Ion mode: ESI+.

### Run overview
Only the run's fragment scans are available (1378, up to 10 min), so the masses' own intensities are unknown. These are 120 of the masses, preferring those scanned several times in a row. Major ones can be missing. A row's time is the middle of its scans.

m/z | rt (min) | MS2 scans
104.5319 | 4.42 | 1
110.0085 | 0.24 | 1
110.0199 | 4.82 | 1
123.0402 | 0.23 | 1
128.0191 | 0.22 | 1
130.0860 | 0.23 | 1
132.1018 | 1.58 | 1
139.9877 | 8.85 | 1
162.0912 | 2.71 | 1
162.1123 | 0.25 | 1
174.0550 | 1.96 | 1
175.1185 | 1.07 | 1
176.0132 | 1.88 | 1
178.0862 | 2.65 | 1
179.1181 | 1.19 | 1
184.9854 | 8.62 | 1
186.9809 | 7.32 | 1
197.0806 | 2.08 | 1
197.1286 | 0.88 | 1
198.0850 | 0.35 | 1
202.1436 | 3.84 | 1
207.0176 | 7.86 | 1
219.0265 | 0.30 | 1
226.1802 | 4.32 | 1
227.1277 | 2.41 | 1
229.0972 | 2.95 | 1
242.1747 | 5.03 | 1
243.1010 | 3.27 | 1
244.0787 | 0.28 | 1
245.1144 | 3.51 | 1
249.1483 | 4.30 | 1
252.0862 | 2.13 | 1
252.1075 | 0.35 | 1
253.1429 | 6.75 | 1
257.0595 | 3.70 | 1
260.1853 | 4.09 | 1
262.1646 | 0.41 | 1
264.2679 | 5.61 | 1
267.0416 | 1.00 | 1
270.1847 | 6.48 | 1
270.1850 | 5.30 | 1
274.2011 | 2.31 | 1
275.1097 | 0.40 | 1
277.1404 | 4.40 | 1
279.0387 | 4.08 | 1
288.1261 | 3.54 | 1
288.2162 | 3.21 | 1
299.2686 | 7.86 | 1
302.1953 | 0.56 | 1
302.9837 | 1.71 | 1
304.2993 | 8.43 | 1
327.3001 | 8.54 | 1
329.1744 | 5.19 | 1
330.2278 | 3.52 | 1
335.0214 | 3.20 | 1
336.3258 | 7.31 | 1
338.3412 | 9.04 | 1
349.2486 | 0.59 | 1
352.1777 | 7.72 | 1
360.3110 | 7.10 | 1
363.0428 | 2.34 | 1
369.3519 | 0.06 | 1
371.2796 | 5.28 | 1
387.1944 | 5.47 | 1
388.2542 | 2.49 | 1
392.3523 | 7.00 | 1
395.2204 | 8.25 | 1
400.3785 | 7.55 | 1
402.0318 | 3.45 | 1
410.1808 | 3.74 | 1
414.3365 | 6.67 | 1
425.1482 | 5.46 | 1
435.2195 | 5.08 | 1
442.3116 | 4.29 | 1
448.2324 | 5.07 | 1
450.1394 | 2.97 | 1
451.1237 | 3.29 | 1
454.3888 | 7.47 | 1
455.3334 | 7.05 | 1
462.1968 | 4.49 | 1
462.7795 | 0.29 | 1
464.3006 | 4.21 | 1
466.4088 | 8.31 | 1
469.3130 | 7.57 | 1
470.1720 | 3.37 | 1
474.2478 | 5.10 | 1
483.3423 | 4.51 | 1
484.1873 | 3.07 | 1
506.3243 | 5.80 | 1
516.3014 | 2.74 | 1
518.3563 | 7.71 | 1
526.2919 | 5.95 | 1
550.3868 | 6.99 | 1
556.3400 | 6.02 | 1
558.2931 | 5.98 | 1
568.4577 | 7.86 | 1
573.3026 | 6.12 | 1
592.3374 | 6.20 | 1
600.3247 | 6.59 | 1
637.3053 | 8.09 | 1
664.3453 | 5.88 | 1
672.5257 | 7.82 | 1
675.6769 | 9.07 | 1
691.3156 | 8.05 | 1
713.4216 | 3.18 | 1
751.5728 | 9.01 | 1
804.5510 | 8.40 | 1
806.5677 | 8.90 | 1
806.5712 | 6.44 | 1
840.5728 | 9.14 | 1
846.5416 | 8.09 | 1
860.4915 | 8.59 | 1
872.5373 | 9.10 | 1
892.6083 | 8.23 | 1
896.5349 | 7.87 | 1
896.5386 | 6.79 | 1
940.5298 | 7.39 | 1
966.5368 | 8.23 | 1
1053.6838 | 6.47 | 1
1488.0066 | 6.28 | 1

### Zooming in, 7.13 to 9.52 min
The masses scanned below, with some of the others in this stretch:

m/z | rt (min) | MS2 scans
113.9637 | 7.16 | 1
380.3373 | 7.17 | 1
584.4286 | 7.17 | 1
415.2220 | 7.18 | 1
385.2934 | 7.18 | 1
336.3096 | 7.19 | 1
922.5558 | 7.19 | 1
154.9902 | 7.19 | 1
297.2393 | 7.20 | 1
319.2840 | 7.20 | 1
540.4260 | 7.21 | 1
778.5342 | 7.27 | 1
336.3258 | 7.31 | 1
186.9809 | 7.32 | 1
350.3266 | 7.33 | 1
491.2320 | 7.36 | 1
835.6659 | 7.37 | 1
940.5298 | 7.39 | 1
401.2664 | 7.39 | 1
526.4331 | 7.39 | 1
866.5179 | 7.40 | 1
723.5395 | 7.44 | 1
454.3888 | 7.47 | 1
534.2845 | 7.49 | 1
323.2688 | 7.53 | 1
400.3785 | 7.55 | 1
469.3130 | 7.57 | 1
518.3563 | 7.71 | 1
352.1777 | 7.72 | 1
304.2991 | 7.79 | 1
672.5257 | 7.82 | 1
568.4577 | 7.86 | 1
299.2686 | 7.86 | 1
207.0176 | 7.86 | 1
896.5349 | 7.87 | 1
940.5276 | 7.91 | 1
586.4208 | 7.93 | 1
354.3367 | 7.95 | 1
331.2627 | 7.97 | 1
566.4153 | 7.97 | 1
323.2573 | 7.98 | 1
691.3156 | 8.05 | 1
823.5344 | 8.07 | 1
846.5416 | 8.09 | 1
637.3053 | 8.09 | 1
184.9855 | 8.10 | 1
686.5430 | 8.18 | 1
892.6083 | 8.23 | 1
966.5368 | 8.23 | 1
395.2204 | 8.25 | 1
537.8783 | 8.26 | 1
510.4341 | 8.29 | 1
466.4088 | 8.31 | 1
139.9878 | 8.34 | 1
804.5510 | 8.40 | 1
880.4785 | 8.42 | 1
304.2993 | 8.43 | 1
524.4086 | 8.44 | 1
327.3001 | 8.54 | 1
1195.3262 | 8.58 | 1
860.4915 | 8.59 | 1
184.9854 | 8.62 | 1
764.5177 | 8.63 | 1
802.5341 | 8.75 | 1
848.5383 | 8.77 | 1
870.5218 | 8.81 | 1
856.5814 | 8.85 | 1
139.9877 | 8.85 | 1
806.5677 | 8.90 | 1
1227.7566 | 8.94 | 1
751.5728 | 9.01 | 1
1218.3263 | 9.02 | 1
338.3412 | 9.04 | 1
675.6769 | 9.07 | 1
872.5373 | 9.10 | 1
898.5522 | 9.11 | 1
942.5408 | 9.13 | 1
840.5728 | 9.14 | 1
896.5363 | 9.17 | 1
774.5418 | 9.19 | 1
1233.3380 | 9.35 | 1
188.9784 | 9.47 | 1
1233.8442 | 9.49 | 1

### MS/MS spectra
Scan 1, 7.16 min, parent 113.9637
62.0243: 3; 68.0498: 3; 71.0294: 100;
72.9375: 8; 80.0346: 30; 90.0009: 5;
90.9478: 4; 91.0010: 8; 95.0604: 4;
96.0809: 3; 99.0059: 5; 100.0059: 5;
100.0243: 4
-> Probably not a sample metabolite as such: iron adduct ion, FeC2H4NO+. This scan alone may not settle the call.

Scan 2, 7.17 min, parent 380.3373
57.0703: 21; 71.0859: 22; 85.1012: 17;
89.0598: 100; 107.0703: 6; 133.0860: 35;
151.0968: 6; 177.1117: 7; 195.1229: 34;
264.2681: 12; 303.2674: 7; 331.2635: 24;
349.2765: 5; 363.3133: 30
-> Peaks explained: 195.1229 C8H19O5+, 85.1012 C6H13+, 71.0859 C5H11+, 57.0703 C4H9+. [M+NH4]+ of C20H42O5; a weak lead is 3,6,9,12-Tetraoxatetracosan-1-ol, CCCCCCCCCCCCOCCOCCOCCOCCO or something close to it. Likely class: Organooxygen compounds.

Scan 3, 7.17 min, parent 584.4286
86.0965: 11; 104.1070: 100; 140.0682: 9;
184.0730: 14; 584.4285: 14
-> Fragments with one fitting formula: 104.1070 C5H14NO+, 86.0965 C5H12N+.

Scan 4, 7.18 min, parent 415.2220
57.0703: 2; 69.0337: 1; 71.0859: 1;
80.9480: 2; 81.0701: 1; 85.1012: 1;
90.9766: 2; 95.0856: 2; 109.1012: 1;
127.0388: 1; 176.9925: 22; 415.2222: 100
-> Fragments: 176.9925 C3H7NaO5P+, 95.0856 C7H11+, 81.0701 C6H9+, 71.0859 C5H11+, 69.0337 C4H5O+, 57.0703 C4H9+. Ion formula probably C19H37NaO6P+.
Possible structures for C19H37O6P [M+Na]+ (probability):
  CPA(16:0/0:0), CCCCCCCCCCCCCCCC(=O)OCC1COP(=O)(O)O1 0.43
  something else 0.57

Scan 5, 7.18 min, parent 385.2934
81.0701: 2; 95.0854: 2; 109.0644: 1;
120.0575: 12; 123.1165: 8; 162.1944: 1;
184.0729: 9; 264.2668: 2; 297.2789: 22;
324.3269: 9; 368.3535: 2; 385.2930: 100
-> Comes out with scan 2, and together they fit one molecule, C20H42O5, as [M+NH4]+ there and [M+Na]+ here. Going by this scan only: Fragments with one fitting formula: 123.1165 C9H15+, 95.0854 C7H11+, 81.0701 C6H9+.

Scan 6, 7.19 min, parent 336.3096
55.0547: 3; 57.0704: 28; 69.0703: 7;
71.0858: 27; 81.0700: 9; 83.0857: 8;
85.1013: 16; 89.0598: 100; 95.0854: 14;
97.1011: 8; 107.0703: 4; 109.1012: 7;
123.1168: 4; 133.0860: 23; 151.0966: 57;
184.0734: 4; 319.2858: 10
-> Peaks explained: 151.0966 C6H15O4+, 85.1013 C6H13+, 71.0858 C5H11+, 57.0704 C4H9+. [M+NH4]+ of C18H38O4; a weak lead is Triethylene Glycol Monododecyl Ether, CCCCCCCCCCCCOCCOCCOCCO or something close to it. Likely class: Organooxygen compounds.

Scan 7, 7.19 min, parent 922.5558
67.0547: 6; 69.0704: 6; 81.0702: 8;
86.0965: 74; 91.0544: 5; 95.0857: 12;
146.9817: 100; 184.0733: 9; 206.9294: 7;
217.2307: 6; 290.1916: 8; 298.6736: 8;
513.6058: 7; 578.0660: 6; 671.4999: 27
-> Ion formula probably C51H82NNaO10P+. Another ion of the same compound would help confirm this.

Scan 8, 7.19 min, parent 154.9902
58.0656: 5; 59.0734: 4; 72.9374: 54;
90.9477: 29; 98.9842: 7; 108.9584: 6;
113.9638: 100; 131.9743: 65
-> Likely inorganic or metal-containing ion.

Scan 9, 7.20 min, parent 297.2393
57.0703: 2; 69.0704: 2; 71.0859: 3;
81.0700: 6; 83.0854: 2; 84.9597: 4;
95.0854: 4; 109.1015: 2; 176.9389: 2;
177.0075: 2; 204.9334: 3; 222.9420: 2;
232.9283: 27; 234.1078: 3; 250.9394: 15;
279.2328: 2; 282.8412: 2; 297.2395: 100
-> Likely inorganic or metal-containing ion.

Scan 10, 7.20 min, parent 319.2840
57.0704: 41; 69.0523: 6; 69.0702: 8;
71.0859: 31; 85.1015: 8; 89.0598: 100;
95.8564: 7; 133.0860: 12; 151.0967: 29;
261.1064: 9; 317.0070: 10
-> Appears at about the same time as scan 6, and the two masses fit one molecule, C18H38O4, as [M+NH4]+ there and [M+H]+ here. Peaks explained: 71.0859 C5H11+, 57.0704 C4H9+. Level 2: Triethylene Glycol Monododecyl Ether | C18H38O4 | [M+H]+ | CCCCCCCCCCCCOCCOCCOCCO The spectrum does not place double bonds or branches.

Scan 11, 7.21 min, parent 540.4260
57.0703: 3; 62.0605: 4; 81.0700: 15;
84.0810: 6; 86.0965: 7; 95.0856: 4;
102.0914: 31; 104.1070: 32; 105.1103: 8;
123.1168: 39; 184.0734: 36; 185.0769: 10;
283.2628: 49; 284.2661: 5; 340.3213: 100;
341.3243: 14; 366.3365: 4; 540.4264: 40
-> Formula candidates: C31H58NO6+ 0.81. Under C31H58NO6+: assigned product ions: 340.3213 C21H42NO2+, 283.2628 C18H35O2+, 123.1168 C9H15+, 81.0700 C6H9+.

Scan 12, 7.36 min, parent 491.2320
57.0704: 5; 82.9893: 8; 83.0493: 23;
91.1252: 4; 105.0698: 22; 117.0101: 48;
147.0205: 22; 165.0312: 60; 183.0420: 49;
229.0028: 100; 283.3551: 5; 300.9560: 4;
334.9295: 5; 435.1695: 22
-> Fragments: 435.1695 C19H33O7P2+, 229.0028 C5H11O6P2+, 165.0312 C5H10O4P+, 147.0205 C5H8O3P+, 105.0698 C8H9+, 83.0493 C5H7O+. Likely formula C23H40O7P2 ([M+H]+, ion C23H41O7P2+). Likely class: Benzene and substituted derivatives.

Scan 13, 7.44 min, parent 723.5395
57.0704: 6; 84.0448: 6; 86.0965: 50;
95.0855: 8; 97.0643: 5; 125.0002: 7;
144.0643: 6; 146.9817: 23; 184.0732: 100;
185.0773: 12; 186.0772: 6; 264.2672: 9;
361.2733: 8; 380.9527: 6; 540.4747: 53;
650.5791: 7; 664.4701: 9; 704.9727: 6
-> Fragment formulas: 664.4701 C36H68NNaO6P+, 540.4747 C34H63NNaO2+, 264.2672 C16H35NNa+, 146.9817 C2H5NaO4P+, 95.0855 C7H11+, 86.0965 C5H12N+. Ion formula probably C39H77N2NaO6P+.

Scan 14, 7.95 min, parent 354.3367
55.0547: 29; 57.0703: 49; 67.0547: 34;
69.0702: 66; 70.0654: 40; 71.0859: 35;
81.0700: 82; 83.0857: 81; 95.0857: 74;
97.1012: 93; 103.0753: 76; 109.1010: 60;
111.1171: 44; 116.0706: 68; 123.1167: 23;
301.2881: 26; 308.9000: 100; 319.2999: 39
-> Assigned product ions: 116.0706 C5H10NO2+, 103.0753 C5H11O2+, 97.1012 C7H13+, 95.0857 C7H11+, 83.0857 C6H11+, 81.0700 C6H9+. Ion formula C22H44NO2+; adduct and structure open.

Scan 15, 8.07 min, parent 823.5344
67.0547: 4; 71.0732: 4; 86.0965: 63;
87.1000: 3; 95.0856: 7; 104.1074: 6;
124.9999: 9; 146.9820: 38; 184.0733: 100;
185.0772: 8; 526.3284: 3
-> Fragments with one fitting formula: 104.1074 C5H14NO+, 95.0856 C7H11+, 86.0965 C5H12N+.

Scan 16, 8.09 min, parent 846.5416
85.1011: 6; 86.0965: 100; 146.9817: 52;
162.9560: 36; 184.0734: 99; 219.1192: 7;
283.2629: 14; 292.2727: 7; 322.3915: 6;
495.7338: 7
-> Fragments with one fitting formula: 86.0965 C5H12N+, 85.1011 C6H13+.

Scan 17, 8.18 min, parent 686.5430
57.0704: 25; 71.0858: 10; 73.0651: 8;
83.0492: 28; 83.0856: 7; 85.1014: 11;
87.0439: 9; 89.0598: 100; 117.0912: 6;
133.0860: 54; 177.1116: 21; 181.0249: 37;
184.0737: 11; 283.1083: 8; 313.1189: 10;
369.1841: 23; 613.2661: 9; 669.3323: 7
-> [M+NH4]+ of C35H72O11; a weak lead is CCCCCCCCCCCCCCCOCCOCCOCCOCCOCCOCCOCCOCCOCCOCCO or something close to it. Likely class: Organooxygen compounds.

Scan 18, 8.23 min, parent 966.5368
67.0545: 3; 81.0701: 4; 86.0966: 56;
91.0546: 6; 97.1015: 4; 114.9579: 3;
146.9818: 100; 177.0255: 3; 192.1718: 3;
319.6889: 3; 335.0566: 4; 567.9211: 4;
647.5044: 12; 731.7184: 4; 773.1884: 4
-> Fragments with one fitting formula: 91.0546 C7H7+, 86.0966 C5H12N+.

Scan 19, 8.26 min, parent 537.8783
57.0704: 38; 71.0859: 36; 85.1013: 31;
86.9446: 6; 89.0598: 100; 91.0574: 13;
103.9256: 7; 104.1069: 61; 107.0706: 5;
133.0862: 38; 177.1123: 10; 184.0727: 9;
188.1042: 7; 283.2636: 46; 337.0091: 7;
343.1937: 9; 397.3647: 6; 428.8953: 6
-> Fragments with one fitting formula: 133.0862 C6H13O3+, 104.1069 C5H14NO+, 89.0598 C4H9O2+, 71.0859 C5H11+, 57.0704 C4H9+.

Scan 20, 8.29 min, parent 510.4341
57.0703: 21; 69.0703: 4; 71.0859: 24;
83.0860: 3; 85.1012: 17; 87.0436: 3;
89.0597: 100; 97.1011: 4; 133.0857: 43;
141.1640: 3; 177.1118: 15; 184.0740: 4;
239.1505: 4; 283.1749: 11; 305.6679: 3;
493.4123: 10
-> Peaks explained: 283.1749 C12H27O7+, 97.1011 C7H13+, 85.1012 C6H13+, 71.0859 C5H11+, 57.0703 C4H9+. [M+NH4]+ of C27H56O7; a weak lead is CCCCCCCCCCCCCCCOCCOCCOCCOCCOCCOCCO or something close to it. Likely class: Organooxygen compounds.
Possible structures for C27H56O7 [M+NH4]+ (probability):
  CCCCCCCCCCCCCCCOCCOCCOCCOCCOCCOCCO 0.34
  something else 0.66

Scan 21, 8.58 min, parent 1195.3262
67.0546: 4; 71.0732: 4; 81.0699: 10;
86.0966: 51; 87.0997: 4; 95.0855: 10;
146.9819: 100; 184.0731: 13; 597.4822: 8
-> Fragments with one fitting formula: 95.0855 C7H11+, 86.0966 C5H12N+, 81.0699 C6H9+.

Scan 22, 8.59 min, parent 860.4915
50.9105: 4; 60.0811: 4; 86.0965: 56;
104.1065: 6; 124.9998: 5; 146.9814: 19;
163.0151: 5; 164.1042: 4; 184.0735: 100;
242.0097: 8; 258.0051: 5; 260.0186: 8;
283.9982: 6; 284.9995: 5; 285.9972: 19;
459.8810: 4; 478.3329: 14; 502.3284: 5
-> Fragments with one fitting formula: 104.1065 C5H14NO+, 86.0965 C5H12N+.

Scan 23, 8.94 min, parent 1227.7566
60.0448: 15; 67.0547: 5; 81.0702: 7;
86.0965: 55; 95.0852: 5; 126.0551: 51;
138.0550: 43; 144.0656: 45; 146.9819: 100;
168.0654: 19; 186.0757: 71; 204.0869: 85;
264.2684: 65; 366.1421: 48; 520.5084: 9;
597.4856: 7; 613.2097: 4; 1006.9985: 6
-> Peaks explained: 264.2684 C18H34N+, 204.0869 C8H14NO5+, 186.0757 C8H12NO4+, 144.0656 C6H10NO3+, 126.0551 C6H8NO2+, 86.0965 C5H12N+. Ion formula C60H111N2O23+; adduct and structure open. Likely class: Sphingolipids.

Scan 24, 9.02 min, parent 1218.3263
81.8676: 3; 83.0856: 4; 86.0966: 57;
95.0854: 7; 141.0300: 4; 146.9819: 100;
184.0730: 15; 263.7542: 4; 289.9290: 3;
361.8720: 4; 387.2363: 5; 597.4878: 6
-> Fragments with one fitting formula: 95.0854 C7H11+, 86.0966 C5H12N+.

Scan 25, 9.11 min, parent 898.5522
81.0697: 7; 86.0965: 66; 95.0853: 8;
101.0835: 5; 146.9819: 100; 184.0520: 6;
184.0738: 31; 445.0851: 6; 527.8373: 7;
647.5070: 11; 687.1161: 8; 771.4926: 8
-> Fragments with one fitting formula: 95.0853 C7H11+, 86.0965 C5H12N+, 81.0697 C6H9+.

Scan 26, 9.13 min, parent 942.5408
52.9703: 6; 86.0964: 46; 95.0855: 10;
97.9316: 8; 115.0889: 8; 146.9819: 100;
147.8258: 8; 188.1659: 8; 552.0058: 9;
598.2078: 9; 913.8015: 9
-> Fragments with one fitting formula: 95.0855 C7H11+, 86.0964 C5H12N+.

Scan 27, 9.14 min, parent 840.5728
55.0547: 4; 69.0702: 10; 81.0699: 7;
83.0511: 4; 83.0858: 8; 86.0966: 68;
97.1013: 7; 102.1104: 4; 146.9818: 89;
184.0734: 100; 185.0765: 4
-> Fragments with one fitting formula: 97.1013 C7H13+, 86.0966 C5H12N+, 83.0858 C6H11+, 81.0699 C6H9+, 69.0702 C5H9+.

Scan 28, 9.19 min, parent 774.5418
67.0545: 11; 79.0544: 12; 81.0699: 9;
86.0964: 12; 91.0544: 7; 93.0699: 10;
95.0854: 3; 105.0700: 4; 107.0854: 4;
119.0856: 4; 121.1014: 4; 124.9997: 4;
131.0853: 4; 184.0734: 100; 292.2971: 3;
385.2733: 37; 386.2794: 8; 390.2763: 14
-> Ion formula C45H77NO7P+; adduct and structure open. Likely class: Glycerophospholipids. This scan alone may not settle the call.

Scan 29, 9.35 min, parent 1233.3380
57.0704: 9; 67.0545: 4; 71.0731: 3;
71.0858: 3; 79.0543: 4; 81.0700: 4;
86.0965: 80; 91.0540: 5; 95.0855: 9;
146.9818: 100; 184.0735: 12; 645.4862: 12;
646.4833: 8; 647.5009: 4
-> Fragments with one fitting formula: 95.0855 C7H11+, 86.0965 C5H12N+, 57.0704 C4H9+.

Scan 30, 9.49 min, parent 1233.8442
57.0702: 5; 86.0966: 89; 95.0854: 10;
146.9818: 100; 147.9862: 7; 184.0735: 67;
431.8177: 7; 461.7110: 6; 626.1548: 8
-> Fragments with one fitting formula: 95.0854 C7H11+, 86.0966 C5H12N+, 57.0702 C4H9+.

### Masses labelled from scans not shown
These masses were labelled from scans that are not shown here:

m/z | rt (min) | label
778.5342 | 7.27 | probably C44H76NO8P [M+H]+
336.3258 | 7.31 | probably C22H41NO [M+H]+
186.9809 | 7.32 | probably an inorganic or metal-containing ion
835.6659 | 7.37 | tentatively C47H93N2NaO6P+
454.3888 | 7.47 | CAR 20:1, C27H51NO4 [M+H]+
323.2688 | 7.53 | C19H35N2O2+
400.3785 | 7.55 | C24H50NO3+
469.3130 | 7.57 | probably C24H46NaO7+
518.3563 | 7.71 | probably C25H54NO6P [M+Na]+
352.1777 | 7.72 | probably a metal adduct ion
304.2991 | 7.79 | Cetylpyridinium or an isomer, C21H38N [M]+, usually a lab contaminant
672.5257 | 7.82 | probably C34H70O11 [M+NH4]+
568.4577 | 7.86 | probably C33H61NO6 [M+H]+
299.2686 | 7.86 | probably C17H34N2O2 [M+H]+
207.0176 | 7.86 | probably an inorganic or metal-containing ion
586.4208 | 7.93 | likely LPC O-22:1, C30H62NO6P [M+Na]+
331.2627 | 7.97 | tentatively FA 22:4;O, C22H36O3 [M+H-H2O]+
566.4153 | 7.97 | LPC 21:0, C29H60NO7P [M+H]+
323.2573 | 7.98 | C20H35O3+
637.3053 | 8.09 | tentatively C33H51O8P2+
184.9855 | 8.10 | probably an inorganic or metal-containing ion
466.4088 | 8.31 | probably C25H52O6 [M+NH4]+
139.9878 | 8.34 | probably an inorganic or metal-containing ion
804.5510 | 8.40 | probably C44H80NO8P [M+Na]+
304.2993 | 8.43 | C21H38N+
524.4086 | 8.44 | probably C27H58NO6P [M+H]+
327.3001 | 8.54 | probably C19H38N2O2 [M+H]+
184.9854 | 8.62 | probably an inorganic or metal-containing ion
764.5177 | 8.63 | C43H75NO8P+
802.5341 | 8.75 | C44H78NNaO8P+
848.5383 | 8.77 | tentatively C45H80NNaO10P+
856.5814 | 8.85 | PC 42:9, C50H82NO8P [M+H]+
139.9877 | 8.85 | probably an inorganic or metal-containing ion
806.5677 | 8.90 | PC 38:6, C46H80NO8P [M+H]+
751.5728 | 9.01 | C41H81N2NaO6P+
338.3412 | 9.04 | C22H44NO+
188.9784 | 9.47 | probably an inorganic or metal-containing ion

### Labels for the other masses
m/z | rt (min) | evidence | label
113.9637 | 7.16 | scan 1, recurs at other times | probably an iron adduct ion (perhaps background, or a peak's tail)
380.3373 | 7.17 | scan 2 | tentatively 3,6,9,12-Tetraoxatetracosan-1-ol or an isomer, C20H42O5 [M+NH4]+, usually a lab contaminant
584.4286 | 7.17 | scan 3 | no label
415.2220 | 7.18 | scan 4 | tentatively C19H37NaO6P+
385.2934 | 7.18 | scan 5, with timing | probably [M+Na]+ of the molecule that gives 380.3373 (tentatively 3,6,9,12-Tetraoxatetracosan-1-ol or an isomer), usually a lab contaminant
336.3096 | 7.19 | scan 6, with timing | probably [M+NH4]+ of the molecule that gives 319.2840 (putatively Triethylene Glycol Monododecyl Ether or an isomer), usually a lab contaminant
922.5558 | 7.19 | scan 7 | tentatively C51H82NNaO10P+
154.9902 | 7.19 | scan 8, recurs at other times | probably an inorganic or metal-containing ion (perhaps background, or a peak's tail)
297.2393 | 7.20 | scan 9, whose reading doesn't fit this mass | no label
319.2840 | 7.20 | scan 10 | putatively Triethylene Glycol Monododecyl Ether or an isomer, C18H38O4 [M+H]+, usually a lab contaminant
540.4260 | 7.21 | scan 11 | no label
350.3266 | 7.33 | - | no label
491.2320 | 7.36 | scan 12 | probably C23H40O7P2 [M+H]+
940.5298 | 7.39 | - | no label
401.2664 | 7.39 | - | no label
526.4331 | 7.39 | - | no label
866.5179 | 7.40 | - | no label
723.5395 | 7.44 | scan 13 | tentatively C39H77N2NaO6P+
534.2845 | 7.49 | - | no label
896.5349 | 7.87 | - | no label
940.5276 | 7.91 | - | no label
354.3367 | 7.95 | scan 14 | C22H44NO2+
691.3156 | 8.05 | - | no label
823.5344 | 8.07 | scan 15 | no label
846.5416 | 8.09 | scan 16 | no label
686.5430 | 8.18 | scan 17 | tentatively CCCCCCCCCCCCCCCOCCOCCOCCOCCOCCOCCOCCOCCOCCOCCO or an isomer, C35H72O11 [M+NH4]+, usually a lab contaminant
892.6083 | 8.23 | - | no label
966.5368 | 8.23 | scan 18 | no label
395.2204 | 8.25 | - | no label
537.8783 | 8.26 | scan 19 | no label
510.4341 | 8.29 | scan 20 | tentatively CCCCCCCCCCCCCCCOCCOCCOCCOCCOCCOCCO or an isomer, C27H56O7 [M+NH4]+, usually a lab contaminant
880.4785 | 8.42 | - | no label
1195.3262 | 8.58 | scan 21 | no label
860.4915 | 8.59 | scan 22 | no label
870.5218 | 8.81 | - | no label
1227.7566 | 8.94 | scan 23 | C60H111N2O23+
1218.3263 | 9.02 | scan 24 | no label
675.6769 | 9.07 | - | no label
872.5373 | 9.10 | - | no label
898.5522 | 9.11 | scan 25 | no label
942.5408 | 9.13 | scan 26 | no label
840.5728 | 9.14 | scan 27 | no label
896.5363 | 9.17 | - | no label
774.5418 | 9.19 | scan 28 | probably C45H77NO7P+
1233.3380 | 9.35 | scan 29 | no label
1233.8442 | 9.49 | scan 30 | no label

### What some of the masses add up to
- At 7.17 min, 2 masses probably come from one molecule, tentatively 3,6,9,12-Tetraoxatetracosan-1-ol or an isomer (C20H42O5), usually a lab contaminant: 380.3373 [M+NH4]+ and 385.2934 [M+Na]+.
- At 7.20 min, 2 masses probably come from one molecule, putatively Triethylene Glycol Monododecyl Ether or an isomer (C18H38O4), usually a lab contaminant: 319.2840 [M+H]+ and 336.3096 [M+NH4]+.